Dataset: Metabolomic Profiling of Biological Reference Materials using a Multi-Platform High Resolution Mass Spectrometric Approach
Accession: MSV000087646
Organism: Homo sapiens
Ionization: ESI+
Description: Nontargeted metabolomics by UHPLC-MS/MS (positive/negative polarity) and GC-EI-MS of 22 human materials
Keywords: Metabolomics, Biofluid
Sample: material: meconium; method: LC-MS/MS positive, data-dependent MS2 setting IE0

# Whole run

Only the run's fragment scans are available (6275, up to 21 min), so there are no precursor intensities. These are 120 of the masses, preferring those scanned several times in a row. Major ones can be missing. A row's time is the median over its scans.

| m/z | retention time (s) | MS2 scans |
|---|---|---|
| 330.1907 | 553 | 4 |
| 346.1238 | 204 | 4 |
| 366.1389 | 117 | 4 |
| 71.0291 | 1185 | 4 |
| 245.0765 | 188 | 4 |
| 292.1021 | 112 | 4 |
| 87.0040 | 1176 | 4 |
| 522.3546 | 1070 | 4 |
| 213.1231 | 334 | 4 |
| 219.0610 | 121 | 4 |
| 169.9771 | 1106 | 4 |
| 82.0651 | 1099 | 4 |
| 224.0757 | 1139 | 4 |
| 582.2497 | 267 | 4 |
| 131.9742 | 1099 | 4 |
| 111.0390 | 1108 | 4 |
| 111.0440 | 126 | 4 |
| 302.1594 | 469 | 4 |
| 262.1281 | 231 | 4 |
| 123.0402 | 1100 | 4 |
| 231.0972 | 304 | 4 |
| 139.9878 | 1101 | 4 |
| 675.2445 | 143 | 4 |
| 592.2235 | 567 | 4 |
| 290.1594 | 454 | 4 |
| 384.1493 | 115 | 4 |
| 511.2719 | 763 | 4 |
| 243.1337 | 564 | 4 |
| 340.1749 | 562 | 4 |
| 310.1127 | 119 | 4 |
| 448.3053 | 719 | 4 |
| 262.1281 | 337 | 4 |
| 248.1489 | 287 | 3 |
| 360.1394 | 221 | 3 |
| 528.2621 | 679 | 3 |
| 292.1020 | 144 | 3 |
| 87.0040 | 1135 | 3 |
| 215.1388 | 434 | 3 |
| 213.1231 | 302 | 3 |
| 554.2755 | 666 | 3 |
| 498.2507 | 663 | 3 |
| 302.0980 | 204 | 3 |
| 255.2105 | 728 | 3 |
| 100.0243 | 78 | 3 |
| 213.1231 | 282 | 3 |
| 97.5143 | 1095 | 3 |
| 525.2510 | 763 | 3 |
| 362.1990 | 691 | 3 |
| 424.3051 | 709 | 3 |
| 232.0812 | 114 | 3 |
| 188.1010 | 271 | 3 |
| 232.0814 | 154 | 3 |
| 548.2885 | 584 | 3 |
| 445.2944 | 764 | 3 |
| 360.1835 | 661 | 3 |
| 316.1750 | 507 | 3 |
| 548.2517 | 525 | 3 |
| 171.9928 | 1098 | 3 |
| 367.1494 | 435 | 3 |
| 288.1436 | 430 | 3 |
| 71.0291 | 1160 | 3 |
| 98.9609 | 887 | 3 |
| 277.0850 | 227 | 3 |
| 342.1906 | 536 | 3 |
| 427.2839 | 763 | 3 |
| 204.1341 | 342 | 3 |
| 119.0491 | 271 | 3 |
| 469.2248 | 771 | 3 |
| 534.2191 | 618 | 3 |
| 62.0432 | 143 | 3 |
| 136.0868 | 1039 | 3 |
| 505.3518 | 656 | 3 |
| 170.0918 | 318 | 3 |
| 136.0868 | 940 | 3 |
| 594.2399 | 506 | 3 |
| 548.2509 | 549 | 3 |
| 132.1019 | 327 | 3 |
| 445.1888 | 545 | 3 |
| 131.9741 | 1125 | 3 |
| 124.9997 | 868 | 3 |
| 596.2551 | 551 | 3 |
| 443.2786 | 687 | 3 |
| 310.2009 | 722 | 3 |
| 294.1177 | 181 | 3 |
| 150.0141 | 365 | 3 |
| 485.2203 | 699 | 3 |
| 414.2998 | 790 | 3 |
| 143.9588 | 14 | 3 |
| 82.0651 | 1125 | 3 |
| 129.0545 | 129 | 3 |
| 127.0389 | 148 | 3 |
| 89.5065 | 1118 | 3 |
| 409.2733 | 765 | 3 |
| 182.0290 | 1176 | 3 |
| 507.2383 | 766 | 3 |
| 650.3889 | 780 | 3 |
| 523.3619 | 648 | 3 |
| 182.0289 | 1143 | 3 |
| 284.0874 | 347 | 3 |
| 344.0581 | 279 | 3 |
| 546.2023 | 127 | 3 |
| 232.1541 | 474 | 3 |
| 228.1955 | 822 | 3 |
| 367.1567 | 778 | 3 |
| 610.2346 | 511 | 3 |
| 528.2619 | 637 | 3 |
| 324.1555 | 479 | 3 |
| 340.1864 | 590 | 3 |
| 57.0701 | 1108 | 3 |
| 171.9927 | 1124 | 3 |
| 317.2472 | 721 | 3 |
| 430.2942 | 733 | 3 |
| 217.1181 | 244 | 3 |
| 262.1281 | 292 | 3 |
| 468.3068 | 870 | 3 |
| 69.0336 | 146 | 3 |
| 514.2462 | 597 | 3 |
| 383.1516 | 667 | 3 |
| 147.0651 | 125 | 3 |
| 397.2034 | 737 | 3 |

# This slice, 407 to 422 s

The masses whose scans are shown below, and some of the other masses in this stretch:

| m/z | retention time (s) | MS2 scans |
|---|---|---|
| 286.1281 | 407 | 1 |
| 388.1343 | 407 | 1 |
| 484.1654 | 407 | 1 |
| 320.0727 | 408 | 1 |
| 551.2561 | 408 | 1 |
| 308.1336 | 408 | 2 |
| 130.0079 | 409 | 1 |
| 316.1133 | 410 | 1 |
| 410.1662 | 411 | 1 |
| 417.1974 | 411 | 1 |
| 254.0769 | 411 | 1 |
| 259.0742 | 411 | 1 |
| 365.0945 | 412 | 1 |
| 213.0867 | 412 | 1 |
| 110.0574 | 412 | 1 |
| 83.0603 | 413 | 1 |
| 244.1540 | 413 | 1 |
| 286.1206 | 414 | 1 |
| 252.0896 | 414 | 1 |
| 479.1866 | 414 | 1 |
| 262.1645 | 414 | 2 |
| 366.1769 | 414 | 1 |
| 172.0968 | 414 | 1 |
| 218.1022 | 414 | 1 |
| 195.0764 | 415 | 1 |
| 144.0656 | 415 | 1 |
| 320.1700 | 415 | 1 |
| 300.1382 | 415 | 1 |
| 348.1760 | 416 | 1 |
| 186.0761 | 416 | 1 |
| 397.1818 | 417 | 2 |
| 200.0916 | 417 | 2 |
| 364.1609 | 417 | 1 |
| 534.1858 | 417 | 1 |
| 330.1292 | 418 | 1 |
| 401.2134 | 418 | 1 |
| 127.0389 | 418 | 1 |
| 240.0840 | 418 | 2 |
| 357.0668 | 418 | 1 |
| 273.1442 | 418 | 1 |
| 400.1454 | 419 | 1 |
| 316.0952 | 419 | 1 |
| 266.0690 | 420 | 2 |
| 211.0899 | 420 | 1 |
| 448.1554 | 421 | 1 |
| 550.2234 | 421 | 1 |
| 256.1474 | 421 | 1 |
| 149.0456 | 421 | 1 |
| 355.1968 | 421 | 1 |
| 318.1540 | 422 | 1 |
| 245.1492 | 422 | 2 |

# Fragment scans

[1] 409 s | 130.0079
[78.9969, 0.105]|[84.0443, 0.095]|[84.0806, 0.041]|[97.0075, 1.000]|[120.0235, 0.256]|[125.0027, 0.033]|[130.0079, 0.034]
Reads as aluminium adduct ion (AlC3H5NO3+).

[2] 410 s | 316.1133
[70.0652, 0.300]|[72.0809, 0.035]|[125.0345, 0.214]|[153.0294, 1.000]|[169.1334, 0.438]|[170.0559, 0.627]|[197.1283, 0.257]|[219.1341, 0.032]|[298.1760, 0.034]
C12H18N3O7+; most likely C12H17N3O7 as [M+H]+. No structure assigned.
Fragment ions:
  70.0652 C4H8N+
  125.0345 C5H5N2O2+ (loss of C7H13NO5)
  153.0294 C6H5N2O3+ (loss of C6H13NO4)
  169.1334 C9H17N2O+ (loss of C3HNO6)
  170.0559 C6H8N3O3+ (loss of C6H10O4)
  197.1283 C10H17N2O2+ (loss of C2HNO5)
Candidates for C12H17N3O7 [M+H]+, with the chance of each:
  COC1C(O)C(CO)OC1n1cc(CC(N)=O)c(=O)[nH]c1=O: 0.44
  CC1(O)C(O)C(CO)OC1n1cc(CC(N)=O)c(=O)[nH]c1=O: 0.16
  not listed: 0.40

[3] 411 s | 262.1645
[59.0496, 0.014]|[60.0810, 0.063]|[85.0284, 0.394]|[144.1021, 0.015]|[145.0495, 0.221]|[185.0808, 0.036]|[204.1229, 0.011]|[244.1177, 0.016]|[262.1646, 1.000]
Level 3: CAR 5:0;O | C12H23NO5 | [M+H]+.
Fragment ions:
  60.0810 C3H10N+
  85.0284 C4H5O2+ (loss of C8H19NO3)
  145.0495 C6H9O4+ (loss of C6H15NO)
  185.0808 C9H13O4+
  262.1646 precursor

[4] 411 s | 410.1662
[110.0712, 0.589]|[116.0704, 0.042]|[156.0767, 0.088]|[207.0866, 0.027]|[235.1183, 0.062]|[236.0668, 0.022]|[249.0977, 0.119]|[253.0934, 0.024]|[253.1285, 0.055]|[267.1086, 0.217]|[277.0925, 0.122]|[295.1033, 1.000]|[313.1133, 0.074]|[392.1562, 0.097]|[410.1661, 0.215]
C17H24N5O7+; most likely C17H23N5O7 as [M+H]+. No structure assigned. Class: Polypeptides.
Fragment ions:
  110.0712 C5H8N3+
  116.0704 C5H10NO2+
  156.0767 C6H10N3O2+
  267.1086 C11H15N4O4+ (loss of C6H9NO3)
  277.0925 C12H13N4O4+ (loss of C5H11NO3)
  295.1033 C12H15N4O5+ (loss of C5H9NO2)
  313.1133 C12H17N4O6+ (loss of C5H7NO)
  392.1562 C17H22N5O6+ (loss of H2O)
  410.1661 precursor
Candidates for C17H23N5O7 [M+H]+, with the chance of each:
  CC(=O)NC(CC(=O)O)C(=O)NC(Cc1cnc[nH]1)C(=O)N1CCCC1C(=O)O (in silico): 0.22
  not listed: 0.78

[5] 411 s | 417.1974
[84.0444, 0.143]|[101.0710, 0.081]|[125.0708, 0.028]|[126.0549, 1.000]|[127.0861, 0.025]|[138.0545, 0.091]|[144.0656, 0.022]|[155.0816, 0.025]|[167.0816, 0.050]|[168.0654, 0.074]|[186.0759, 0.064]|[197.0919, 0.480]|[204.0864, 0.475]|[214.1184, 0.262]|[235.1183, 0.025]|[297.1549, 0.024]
C17H29N4O8+; most likely C17H28N4O8 as [M+H]+. No structure assigned.
Fragment ions:
  84.0444 C4H6NO+
  101.0710 C4H9N2O+
  126.0549 C6H8NO2+
  138.0545 C7H8NO2+
  167.0816 C8H11N2O2+
  168.0654 C8H10NO3+
  186.0759 C8H12NO4+
  197.0919 C9H13N2O3+
  204.0864 C8H14NO5+
  214.1184 C9H16N3O3+

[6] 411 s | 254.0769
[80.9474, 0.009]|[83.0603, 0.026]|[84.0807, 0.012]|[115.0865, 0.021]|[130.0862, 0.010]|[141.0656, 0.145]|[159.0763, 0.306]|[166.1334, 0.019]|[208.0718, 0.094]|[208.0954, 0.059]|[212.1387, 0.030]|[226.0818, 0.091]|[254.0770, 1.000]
Best ion formula, uncertain: C10H12N3O5+.

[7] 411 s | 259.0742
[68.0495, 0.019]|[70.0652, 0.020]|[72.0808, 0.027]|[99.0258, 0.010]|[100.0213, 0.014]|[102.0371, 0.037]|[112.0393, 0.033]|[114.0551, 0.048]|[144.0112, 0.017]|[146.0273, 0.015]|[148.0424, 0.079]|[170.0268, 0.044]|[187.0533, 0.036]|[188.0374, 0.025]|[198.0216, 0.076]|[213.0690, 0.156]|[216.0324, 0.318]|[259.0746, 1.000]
Composition C10H15N2O4S+; not identified further.
Fragment ions:
  68.0495 C4H6N+ (loss of C6H9NO4S)
  70.0652 C4H8N+ (loss of C6H7NO4S)
  72.0808 C4H10N+ (loss of C6H5NO4S)
  100.0213 C4H6NS+ (loss of C6H9NO4)
  102.0371 C4H8NS+ (loss of C6H7NO4)
  112.0393 C5H6NO2+ (loss of C5H9NO2S)
  114.0551 C5H8NO2+ (loss of C5H7NO2S)
  144.0112 C5H6NO2S+ (loss of C5H9NO2)
  146.0273 C5H8NO2S+ (loss of C5H7NO2)
  148.0424 C5H10NO2S+ (loss of C5H5NO2)
  170.0268 C7H8NO2S+ (loss of C3H7NO2)
  187.0533 C7H11N2O2S+ (loss of C3H4O2)
  188.0374 C7H10NO3S+ (loss of C3H5NO)
  198.0216 C8H8NO3S+ (loss of C2H7NO)
  213.0690 C9H13N2O2S+ (loss of CH2O2)
  216.0324 C8H10NO4S+ (loss of C2H5N)
  259.0746 precursor

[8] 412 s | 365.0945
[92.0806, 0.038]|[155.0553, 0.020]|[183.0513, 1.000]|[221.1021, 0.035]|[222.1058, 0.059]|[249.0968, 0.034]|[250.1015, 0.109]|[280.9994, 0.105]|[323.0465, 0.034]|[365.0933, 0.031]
Best ion formula, uncertain: C14H18N2NaO8+. This ion alone may not settle the call.

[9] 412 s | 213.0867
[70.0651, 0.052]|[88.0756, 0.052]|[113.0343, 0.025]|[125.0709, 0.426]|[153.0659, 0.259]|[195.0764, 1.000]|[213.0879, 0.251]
Tentatively O=C(O)CC1NC(=O)C2CCCN2C1=O or a related isomer (C9H12N2O4, [M+H]+). Class: Carboxylic acids and derivatives.
Fragment ions:
  70.0651 C4H8N+ (loss of C5H5NO4)
  88.0756 C4H10NO+ (loss of C5H3NO3)
  125.0709 C6H9N2O+ (loss of C3H4O3)
  153.0659 C7H9N2O2+ (loss of C2H4O2)
  195.0764 C9H11N2O3+ (loss of H2O)
  213.0879 precursor

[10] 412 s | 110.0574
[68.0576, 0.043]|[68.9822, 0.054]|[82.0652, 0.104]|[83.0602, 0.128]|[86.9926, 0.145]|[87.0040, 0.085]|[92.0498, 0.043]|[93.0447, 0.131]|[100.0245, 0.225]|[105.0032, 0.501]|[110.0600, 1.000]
No formula scored well. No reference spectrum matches.

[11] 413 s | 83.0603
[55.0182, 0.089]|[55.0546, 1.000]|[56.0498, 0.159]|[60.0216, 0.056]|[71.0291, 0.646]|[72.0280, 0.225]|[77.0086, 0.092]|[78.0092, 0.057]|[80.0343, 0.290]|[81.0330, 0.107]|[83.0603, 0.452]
C4H7N2+; most likely C4H6N2 as [M+H]+. No structure assigned.

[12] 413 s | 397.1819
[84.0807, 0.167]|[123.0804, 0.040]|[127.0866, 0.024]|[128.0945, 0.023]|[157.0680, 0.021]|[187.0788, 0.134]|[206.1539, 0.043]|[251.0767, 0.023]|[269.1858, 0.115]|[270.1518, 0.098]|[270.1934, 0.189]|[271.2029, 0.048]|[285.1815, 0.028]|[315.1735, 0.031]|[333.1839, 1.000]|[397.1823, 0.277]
Best ion formula, uncertain: C16H33N2O5S2+.
Fragment ions:
  84.0807 C5H10N+
  123.0804 C8H11O+
  187.0788 C9H15O2S+
  206.1539 C13H20NO+
  269.1858 C14H25N2O3+
  270.1518 C14H24NO2S+
  333.1839 C15H29N2O4S+ (loss of CH4OS)
  397.1823 precursor

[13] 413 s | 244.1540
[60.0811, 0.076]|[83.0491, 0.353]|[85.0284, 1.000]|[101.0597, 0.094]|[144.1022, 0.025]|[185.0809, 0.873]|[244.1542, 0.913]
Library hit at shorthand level: CAR 5:1 | C12H22NO4 | [M]+.
Fragment ions:
  60.0811 C3H10N+ (loss of C9H12O4)
  83.0491 C5H7O+ (loss of C7H15NO3)
  85.0284 C4H5O2+ (loss of C8H17NO2)
  101.0597 C5H9O2+ (loss of C7H13NO2)
  144.1022 C7H14NO2+ (loss of C5H8O2)
  185.0809 C9H13O4+ (loss of C3H9N)
  244.1542 precursor

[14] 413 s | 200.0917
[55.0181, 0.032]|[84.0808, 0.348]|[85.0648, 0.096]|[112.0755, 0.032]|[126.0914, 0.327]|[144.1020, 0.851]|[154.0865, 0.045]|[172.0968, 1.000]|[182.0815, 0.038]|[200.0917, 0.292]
Composition C9H14NO4+; not identified further.
Fragment ions:
  84.0808 C5H10N+ (loss of C4H4O4)
  85.0648 C5H9O+ (loss of C4H5NO3)
  126.0914 C7H12NO+ (loss of C2H2O3)
  144.1020 C7H14NO2+ (loss of C2O2)
  154.0865 C8H12NO2+ (loss of CH2O2)
  172.0968 C8H14NO3+ (loss of CO)
  200.0917 precursor

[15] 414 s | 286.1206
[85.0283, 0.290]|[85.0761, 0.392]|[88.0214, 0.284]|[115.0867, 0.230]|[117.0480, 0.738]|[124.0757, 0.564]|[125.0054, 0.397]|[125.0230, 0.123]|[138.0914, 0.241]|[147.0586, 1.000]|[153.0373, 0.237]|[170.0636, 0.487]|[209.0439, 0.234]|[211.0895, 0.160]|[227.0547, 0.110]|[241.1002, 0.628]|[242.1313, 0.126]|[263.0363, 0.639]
Precursor loses CO2 to 242.1313, CH3NO to 241.1002, C2H5NO2 to 211.0895. Small ions: 138.0914 C8H12NO+, 125.0230 C6H5O3+, 124.0757 C7H10NO+, 115.0867 C5H11N2O+, 85.0761 C4H9N2+, 85.0283 C4H5O2+. No formula scored well. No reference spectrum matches.

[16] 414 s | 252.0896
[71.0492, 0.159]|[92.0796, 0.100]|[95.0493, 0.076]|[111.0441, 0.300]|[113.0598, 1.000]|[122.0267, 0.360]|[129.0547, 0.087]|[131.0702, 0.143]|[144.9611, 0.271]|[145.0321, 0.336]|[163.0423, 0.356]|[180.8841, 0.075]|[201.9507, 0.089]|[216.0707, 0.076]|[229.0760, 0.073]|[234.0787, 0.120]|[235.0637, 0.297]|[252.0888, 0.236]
C9H18NO5S+; most likely C9H17NO5S as [M+H]+. No structure assigned.
Fragment ions:
  71.0492 C4H7O+ (loss of C5H11NO4S)
  95.0493 C6H7O+
  111.0441 C6H7O2+
  113.0598 C6H9O2+ (loss of C3H9NO3S)
  122.0267 C3H8NO2S+ (loss of C6H10O3)
  129.0547 C6H9O3+ (loss of C3H9NO2S)
  131.0702 C6H11O3+ (loss of C3H7NO2S)
  145.0321 C6H9O2S+ (loss of C3H9NO3)
  163.0423 C6H11O3S+ (loss of C3H7NO2)
  234.0787 C9H16NO4S+ (loss of H2O)
  235.0637 C9H15O5S+ (loss of NH3)
  252.0888 precursor

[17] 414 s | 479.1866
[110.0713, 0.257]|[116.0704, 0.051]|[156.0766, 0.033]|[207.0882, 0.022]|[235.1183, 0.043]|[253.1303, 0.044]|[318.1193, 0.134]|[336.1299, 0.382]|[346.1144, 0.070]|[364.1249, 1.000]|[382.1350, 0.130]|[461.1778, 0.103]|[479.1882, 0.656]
C20H27N6O8+; most likely C20H26N6O8 as [M+H]+. No structure assigned. Class: Polypeptides.
Fragment ions:
  110.0713 C5H8N3+
  116.0704 C5H10NO2+
  253.1303 C11H17N4O3+
  336.1299 C14H18N5O5+ (loss of C6H9NO3)
  346.1144 C15H16N5O5+ (loss of C5H11NO3)
  364.1249 C15H18N5O6+ (loss of C5H9NO2)
  382.1350 C15H20N5O7+ (loss of C5H7NO)
  461.1778 C20H25N6O7+ (loss of H2O)
  479.1882 precursor
Candidates for C20H26N6O8 [M+H]+, with the chance of each:
  O=C(O)CC(NC(=O)C1CCC(=O)N1)C(=O)NC(Cc1cnc[nH]1)C(=O)N1CCCC1C(=O)O (in silico): 0.13
  not listed: 0.87

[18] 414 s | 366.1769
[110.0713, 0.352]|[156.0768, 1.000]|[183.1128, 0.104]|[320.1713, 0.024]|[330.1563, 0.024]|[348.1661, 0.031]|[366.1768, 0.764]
Tentatively CC(C)C(NC(=O)C(N)CCC(=O)O)C(=O)NC(Cc1cnc[nH]1)C(=O)O or a related isomer (C16H25N5O6, [M+H-H2O]+).
Fragment ions:
  110.0713 C5H8N3+
  156.0768 C6H10N3O2+
  183.1128 C9H15N2O2+ (loss of C7H9N3O3)
  366.1768 precursor
Candidates, with the chance of each:
  CC(C)C(NC(=O)C(N)CCC(=O)O)C(=O)NC(Cc1cnc[nH]1)C(=O)O as [M+H-H2O]+: 0.41
  CC(C)C(NC(=O)C1CCC(=O)N1)C(=O)NC(Cc1cnc[nH]1)C(=O)O as [M+H]+ (in silico): 0.06
  not listed: 0.53

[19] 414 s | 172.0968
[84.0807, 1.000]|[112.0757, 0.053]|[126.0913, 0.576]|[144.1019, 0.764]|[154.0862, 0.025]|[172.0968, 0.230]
Composition C8H14NO3+; not identified further.
Fragment ions:
  84.0807 C5H10N+ (loss of C3H4O3)
  112.0757 C6H10NO+ (loss of C2H4O2)
  126.0913 C7H12NO+ (loss of CH2O2)
  144.1019 C7H14NO2+ (loss of CO)
  172.0968 precursor

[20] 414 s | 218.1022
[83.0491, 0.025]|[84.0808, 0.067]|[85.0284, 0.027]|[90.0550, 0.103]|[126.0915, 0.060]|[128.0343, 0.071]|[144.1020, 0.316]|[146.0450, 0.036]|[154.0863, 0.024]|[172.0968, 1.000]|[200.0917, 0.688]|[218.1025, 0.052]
C9H16NO5+; most likely C9H15NO5 as [M+H]+. No structure assigned.
Fragment ions:
  84.0808 C5H10N+ (loss of C4H6O5)
  90.0550 C3H8NO2+ (loss of C6H8O3)
  126.0915 C7H12NO+ (loss of C2H4O4)
  128.0343 C5H6NO3+ (loss of C4H10O2)
  144.1020 C7H14NO2+ (loss of C2H2O3)
  172.0968 C8H14NO3+ (loss of CH2O2)
  200.0917 C9H14NO4+ (loss of H2O)
  218.1025 precursor

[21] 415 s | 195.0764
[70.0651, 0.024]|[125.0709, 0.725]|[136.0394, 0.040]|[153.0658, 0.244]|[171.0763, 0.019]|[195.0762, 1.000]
Appears at about the same time as scan 9, and the two masses fit one molecule, C9H12N2O4, as [M+H]+ there and [M+H-H2O]+ here. So this ion is probably C9H11N2O3+.
Fragment ions:
  125.0709 C6H9N2O+ (loss of C3H2O2)
  136.0394 C7H6NO2+ (loss of C2H5NO)
  153.0658 C7H9N2O2+ (loss of C2H2O)
  195.0762 precursor

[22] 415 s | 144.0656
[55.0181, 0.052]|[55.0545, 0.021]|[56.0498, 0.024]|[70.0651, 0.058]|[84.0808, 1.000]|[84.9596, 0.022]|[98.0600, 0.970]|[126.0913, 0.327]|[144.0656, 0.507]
Composition C6H10NO3+; not identified further.
Fragment ions:
  55.0181 C3H3O+ (loss of C3H7NO2)
  70.0651 C4H8N+ (loss of C2H2O3)
  98.0600 C5H8NO+ (loss of CH2O2)
  144.0656 precursor

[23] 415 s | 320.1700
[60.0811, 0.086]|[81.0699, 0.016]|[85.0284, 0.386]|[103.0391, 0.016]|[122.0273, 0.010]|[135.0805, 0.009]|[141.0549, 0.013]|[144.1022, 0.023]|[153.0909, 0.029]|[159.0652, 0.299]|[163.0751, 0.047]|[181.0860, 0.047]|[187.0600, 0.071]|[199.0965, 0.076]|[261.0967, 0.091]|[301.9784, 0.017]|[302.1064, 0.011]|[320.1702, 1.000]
C14H26NO7+; most likely C14H25NO7 as [M+H]+. No structure assigned.
Fragment ions:
  60.0811 C3H10N+
  81.0699 C6H9+
  85.0284 C4H5O2+
  103.0391 C4H7O3+
  144.1022 C7H14NO2+ (loss of C7H12O5)
  153.0909 C9H13O2+ (loss of C5H13NO5)
  159.0652 C7H11O4+ (loss of C7H15NO3)
  163.0751 C10H11O2+
  187.0600 C8H11O5+ (loss of C6H15NO2)
  199.0965 C10H15O4+ (loss of C4H11NO3)
  261.0967 C11H17O7+ (loss of C3H9N)
  320.1702 precursor

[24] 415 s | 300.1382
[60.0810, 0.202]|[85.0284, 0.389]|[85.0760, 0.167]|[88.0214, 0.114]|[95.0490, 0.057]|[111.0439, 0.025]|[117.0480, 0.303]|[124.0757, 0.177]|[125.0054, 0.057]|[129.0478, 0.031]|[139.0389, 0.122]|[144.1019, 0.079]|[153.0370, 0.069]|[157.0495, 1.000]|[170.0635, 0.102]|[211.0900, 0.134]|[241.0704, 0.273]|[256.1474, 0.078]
Small ions: 144.1019 C7H14NO2+, 139.0389 C7H7O3+, 124.0757 C7H10NO+, 95.0490 C6H7O+, 85.0760 C4H9N2+, 85.0284 C4H5O2+, 60.0810 C3H10N+. No formula scored well. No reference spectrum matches.

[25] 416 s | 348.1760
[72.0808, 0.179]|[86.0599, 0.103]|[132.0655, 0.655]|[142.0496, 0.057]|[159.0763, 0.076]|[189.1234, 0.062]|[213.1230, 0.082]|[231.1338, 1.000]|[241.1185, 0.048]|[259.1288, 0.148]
C14H26N3O7+; most likely C14H25N3O7 as [M+H]+. No structure assigned.
Fragment ions:
  72.0808 C4H10N+
  86.0599 C4H8NO+
  132.0655 C5H10NO3+
  142.0496 C6H8NO3+
  159.0763 C6H11N2O3+ (loss of C8H15NO4)
  189.1234 C8H17N2O3+ (loss of C6H9NO4)
  213.1230 C10H17N2O3+ (loss of C4H9NO4)
  231.1338 C10H19N2O4+ (loss of C4H7NO3)
  241.1185 C11H17N2O4+ (loss of C3H9NO3)
  259.1288 C11H19N2O5+ (loss of C3H7NO2)

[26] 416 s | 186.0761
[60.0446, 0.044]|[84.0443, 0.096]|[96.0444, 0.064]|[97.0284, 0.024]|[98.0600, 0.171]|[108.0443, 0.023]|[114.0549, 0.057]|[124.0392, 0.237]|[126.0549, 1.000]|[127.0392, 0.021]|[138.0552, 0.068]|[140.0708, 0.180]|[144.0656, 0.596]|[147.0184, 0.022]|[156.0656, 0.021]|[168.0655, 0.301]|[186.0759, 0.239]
Composition C8H12NO4+; not identified further.
Fragment ions:
  60.0446 C2H6NO+ (loss of C6H6O3)
  84.0443 C4H6NO+ (loss of C4H6O3)
  96.0444 C5H6NO+ (loss of C3H6O3)
  98.0600 C5H8NO+ (loss of C3H4O3)
  114.0549 C5H8NO2+ (loss of C3H4O2)
  124.0392 C6H6NO2+ (loss of C2H6O2)
  126.0549 C6H8NO2+ (loss of C2H4O2)
  138.0552 C7H8NO2+ (loss of CH4O2)
  140.0708 C7H10NO2+ (loss of CH2O2)
  144.0656 C6H10NO3+ (loss of C2H2O)
  168.0655 C8H10NO3+ (loss of H2O)
  186.0759 precursor

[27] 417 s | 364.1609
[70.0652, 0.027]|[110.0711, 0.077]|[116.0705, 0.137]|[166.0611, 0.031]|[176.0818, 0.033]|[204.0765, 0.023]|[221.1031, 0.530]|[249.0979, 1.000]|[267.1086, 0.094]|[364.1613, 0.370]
C16H21N5O5, seen as [M+H]+. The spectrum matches Pglu-his-pro, O=C1CCC(C(=O)NC(Cc2cnc[nH]2)C(=O)N2CCCC2C(=O)O)N1 (MSI level 2).
Fragment ions:
  70.0652 C4H8N+ pyrrolinium (proline/pyrrolidine immonium)
  110.0711 C5H8N3+ histidine immonium
  116.0705 C5H10NO2+
  166.0611 C7H8N3O2+ (loss of C9H14N2O3)
  176.0818 C9H10N3O+ (loss of C7H12N2O4)
  204.0765 C10H10N3O2+ (loss of C6H12N2O3)
  221.1031 C10H13N4O2+ (loss of C6H9NO3)
  249.0979 C11H13N4O3+ (loss of C5H9NO2)
  267.1086 C11H15N4O4+ (loss of C5H7NO)
  364.1613 precursor

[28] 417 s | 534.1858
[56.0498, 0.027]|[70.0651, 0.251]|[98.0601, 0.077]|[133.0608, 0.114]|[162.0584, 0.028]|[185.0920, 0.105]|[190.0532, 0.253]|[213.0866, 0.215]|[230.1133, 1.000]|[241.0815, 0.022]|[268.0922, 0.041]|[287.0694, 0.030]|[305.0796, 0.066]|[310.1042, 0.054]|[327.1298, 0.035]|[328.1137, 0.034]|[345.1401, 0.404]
Small ions: 98.0601 C5H8NO+, 70.0651 C4H8N+. No formula scored well. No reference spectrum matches.

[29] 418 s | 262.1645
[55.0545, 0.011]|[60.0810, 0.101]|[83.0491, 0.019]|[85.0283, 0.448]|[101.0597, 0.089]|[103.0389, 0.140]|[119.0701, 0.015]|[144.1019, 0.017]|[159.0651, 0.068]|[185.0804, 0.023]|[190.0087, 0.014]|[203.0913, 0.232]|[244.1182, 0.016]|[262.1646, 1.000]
CAR 5:0;O, C12H23NO5, [M+H]+; acylcarnitine by its class-specific fragments.
Fragment ions:
  60.0810 C3H10N+
  83.0491 C5H7O+ (loss of C7H17NO4)
  85.0283 C4H5O2+ (loss of C8H19NO3)
  101.0597 C5H9O2+ (loss of C7H15NO3)
  103.0389 C4H7O3+ (loss of C8H17NO2)
  159.0651 C7H11O4+ (loss of C5H13NO)
  185.0804 C9H13O4+
  203.0913 C9H15O5+ (loss of C3H9N)
  262.1646 precursor

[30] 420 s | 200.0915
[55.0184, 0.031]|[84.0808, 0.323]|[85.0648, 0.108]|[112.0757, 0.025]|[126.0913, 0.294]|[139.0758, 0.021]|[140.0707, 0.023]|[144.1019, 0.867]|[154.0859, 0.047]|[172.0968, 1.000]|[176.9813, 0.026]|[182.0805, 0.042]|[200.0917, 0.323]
Comes out with scan 20, and together they fit one molecule, C9H15NO5, as [M+H]+ there and [M+H-H2O]+ here. So this ion is probably C9H14NO4+.
Fragment ions:
  84.0808 C5H10N+ (loss of C4H4O4)
  85.0648 C5H9O+ (loss of C4H5NO3)
  126.0913 C7H12NO+ (loss of C2H2O3)
  144.1019 C7H14NO2+ (loss of C2O2)
  154.0859 C8H12NO2+ (loss of CH2O2)
  172.0968 C8H14NO3+ (loss of CO)
  182.0805 C9H12NO3+ (loss of H2O)
  200.0917 precursor
Candidates for C9H13NO4 [M+H]+, with the chance of each:
  1-(2-oxopropanoyl)piperidine-2-carboxylic acid, CC(=O)C(=O)N1CCCCC1C(=O)O: 0.16
  not listed: 0.84

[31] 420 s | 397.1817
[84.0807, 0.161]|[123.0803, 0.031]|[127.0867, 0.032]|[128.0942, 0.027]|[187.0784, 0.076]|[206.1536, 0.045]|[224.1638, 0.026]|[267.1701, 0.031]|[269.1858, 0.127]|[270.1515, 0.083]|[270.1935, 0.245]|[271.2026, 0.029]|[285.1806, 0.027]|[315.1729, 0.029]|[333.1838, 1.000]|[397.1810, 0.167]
Best ion formula, uncertain: C16H33N2O5S2+.
Fragment ions:
  84.0807 C5H10N+
  187.0784 C9H15O2S+
  206.1536 C13H20NO+
  269.1858 C14H25N2O3+
  270.1515 C14H24NO2S+
  333.1838 C15H29N2O4S+ (loss of CH4OS)
  397.1810 precursor

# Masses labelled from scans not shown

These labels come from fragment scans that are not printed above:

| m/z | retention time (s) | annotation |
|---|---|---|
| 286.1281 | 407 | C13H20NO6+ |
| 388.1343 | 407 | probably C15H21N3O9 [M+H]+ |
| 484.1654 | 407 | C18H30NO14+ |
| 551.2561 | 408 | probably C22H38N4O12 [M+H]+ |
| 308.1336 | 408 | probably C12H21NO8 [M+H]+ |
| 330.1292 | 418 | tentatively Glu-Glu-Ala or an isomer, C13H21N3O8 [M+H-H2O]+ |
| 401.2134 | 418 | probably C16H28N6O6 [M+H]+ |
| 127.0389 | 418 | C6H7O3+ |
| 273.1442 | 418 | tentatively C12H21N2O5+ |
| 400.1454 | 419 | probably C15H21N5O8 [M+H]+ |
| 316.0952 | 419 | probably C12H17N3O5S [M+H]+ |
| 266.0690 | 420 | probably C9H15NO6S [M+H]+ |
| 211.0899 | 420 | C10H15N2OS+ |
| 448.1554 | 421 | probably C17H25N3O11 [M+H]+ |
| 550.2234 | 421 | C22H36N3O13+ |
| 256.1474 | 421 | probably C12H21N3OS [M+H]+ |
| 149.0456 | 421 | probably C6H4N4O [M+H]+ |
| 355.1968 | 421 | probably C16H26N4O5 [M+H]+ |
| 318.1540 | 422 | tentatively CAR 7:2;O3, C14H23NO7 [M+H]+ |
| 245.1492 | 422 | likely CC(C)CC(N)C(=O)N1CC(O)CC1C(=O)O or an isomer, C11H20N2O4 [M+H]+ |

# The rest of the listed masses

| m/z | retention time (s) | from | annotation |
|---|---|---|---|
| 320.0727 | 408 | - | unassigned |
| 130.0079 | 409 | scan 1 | probably an aluminium adduct ion |
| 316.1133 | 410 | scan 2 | probably C12H17N3O7 [M+H]+ |
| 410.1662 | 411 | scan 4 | probably C17H23N5O7 [M+H]+ |
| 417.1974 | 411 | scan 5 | probably C17H28N4O8 [M+H]+ |
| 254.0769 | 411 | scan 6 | tentatively C10H12N3O5+ |
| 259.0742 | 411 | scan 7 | C10H15N2O4S+ |
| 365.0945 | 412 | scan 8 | tentatively C14H18N2NaO8+ |
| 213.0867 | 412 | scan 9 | tentatively O=C(O)CC1NC(=O)C2CCCN2C1=O or an isomer, C9H12N2O4 [M+H]+ |
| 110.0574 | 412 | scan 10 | unassigned |
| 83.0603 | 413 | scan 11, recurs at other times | probably C4H6N2 [M+H]+ (perhaps background, or a peak's tail) |
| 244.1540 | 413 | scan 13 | putatively CAR 5:1, C12H22NO4 [M]+ |
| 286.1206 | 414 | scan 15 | unassigned |
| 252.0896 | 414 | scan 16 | probably C9H17NO5S [M+H]+ |
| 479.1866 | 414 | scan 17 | probably C20H26N6O8 [M+H]+ |
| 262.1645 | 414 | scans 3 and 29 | CAR 5:0;O, C12H23NO5 [M+H]+ |
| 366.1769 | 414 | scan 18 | tentatively CC(C)C(NC(=O)C(N)CCC(=O)O)C(=O)NC(Cc1cnc[nH]1)C(=O)O or an isomer, C16H25N5O6 [M+H-H2O]+ |
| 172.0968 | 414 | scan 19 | C8H14NO3+ |
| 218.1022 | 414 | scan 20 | probably C9H15NO5 [M+H]+ |
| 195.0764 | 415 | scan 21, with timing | probably [M+H-H2O]+ of the molecule that gives 213.0867 (tentatively O=C(O)CC1NC(=O)C2CCCN2C1=O or an isomer) |
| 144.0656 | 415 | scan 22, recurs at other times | C6H10NO3+ (perhaps background, or a peak's tail) |
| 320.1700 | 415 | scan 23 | probably C14H25NO7 [M+H]+ |
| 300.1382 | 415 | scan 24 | unassigned |
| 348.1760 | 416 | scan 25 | probably C14H25N3O7 [M+H]+ |
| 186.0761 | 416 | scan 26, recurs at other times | C8H12NO4+ (perhaps background, or a peak's tail) |
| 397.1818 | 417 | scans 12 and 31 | tentatively C16H33N2O5S2+ |
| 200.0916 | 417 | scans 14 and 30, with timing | probably [M+H-H2O]+ of the molecule that gives 218.1022 (C9H15NO5) |
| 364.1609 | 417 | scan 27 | putatively Pglu-his-pro, C16H21N5O5 [M+H]+ |
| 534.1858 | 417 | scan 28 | unassigned |
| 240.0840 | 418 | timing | probably [M+Na]+ of the molecule that gives 218.1022 (C9H15NO5) |
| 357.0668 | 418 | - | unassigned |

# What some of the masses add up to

- At 412 s, 2 masses probably come from one molecule, tentatively O=C(O)CC1NC(=O)C2CCCN2C1=O or an isomer (C9H12N2O4): 213.0867 [M+H]+ and 195.0764 [M+H-H2O]+.
- At 414 s, 3 masses probably come from one molecule, C9H15NO5: 218.1022 [M+H]+, 240.0840 [M+Na]+ and 200.0916 [M+H-H2O]+.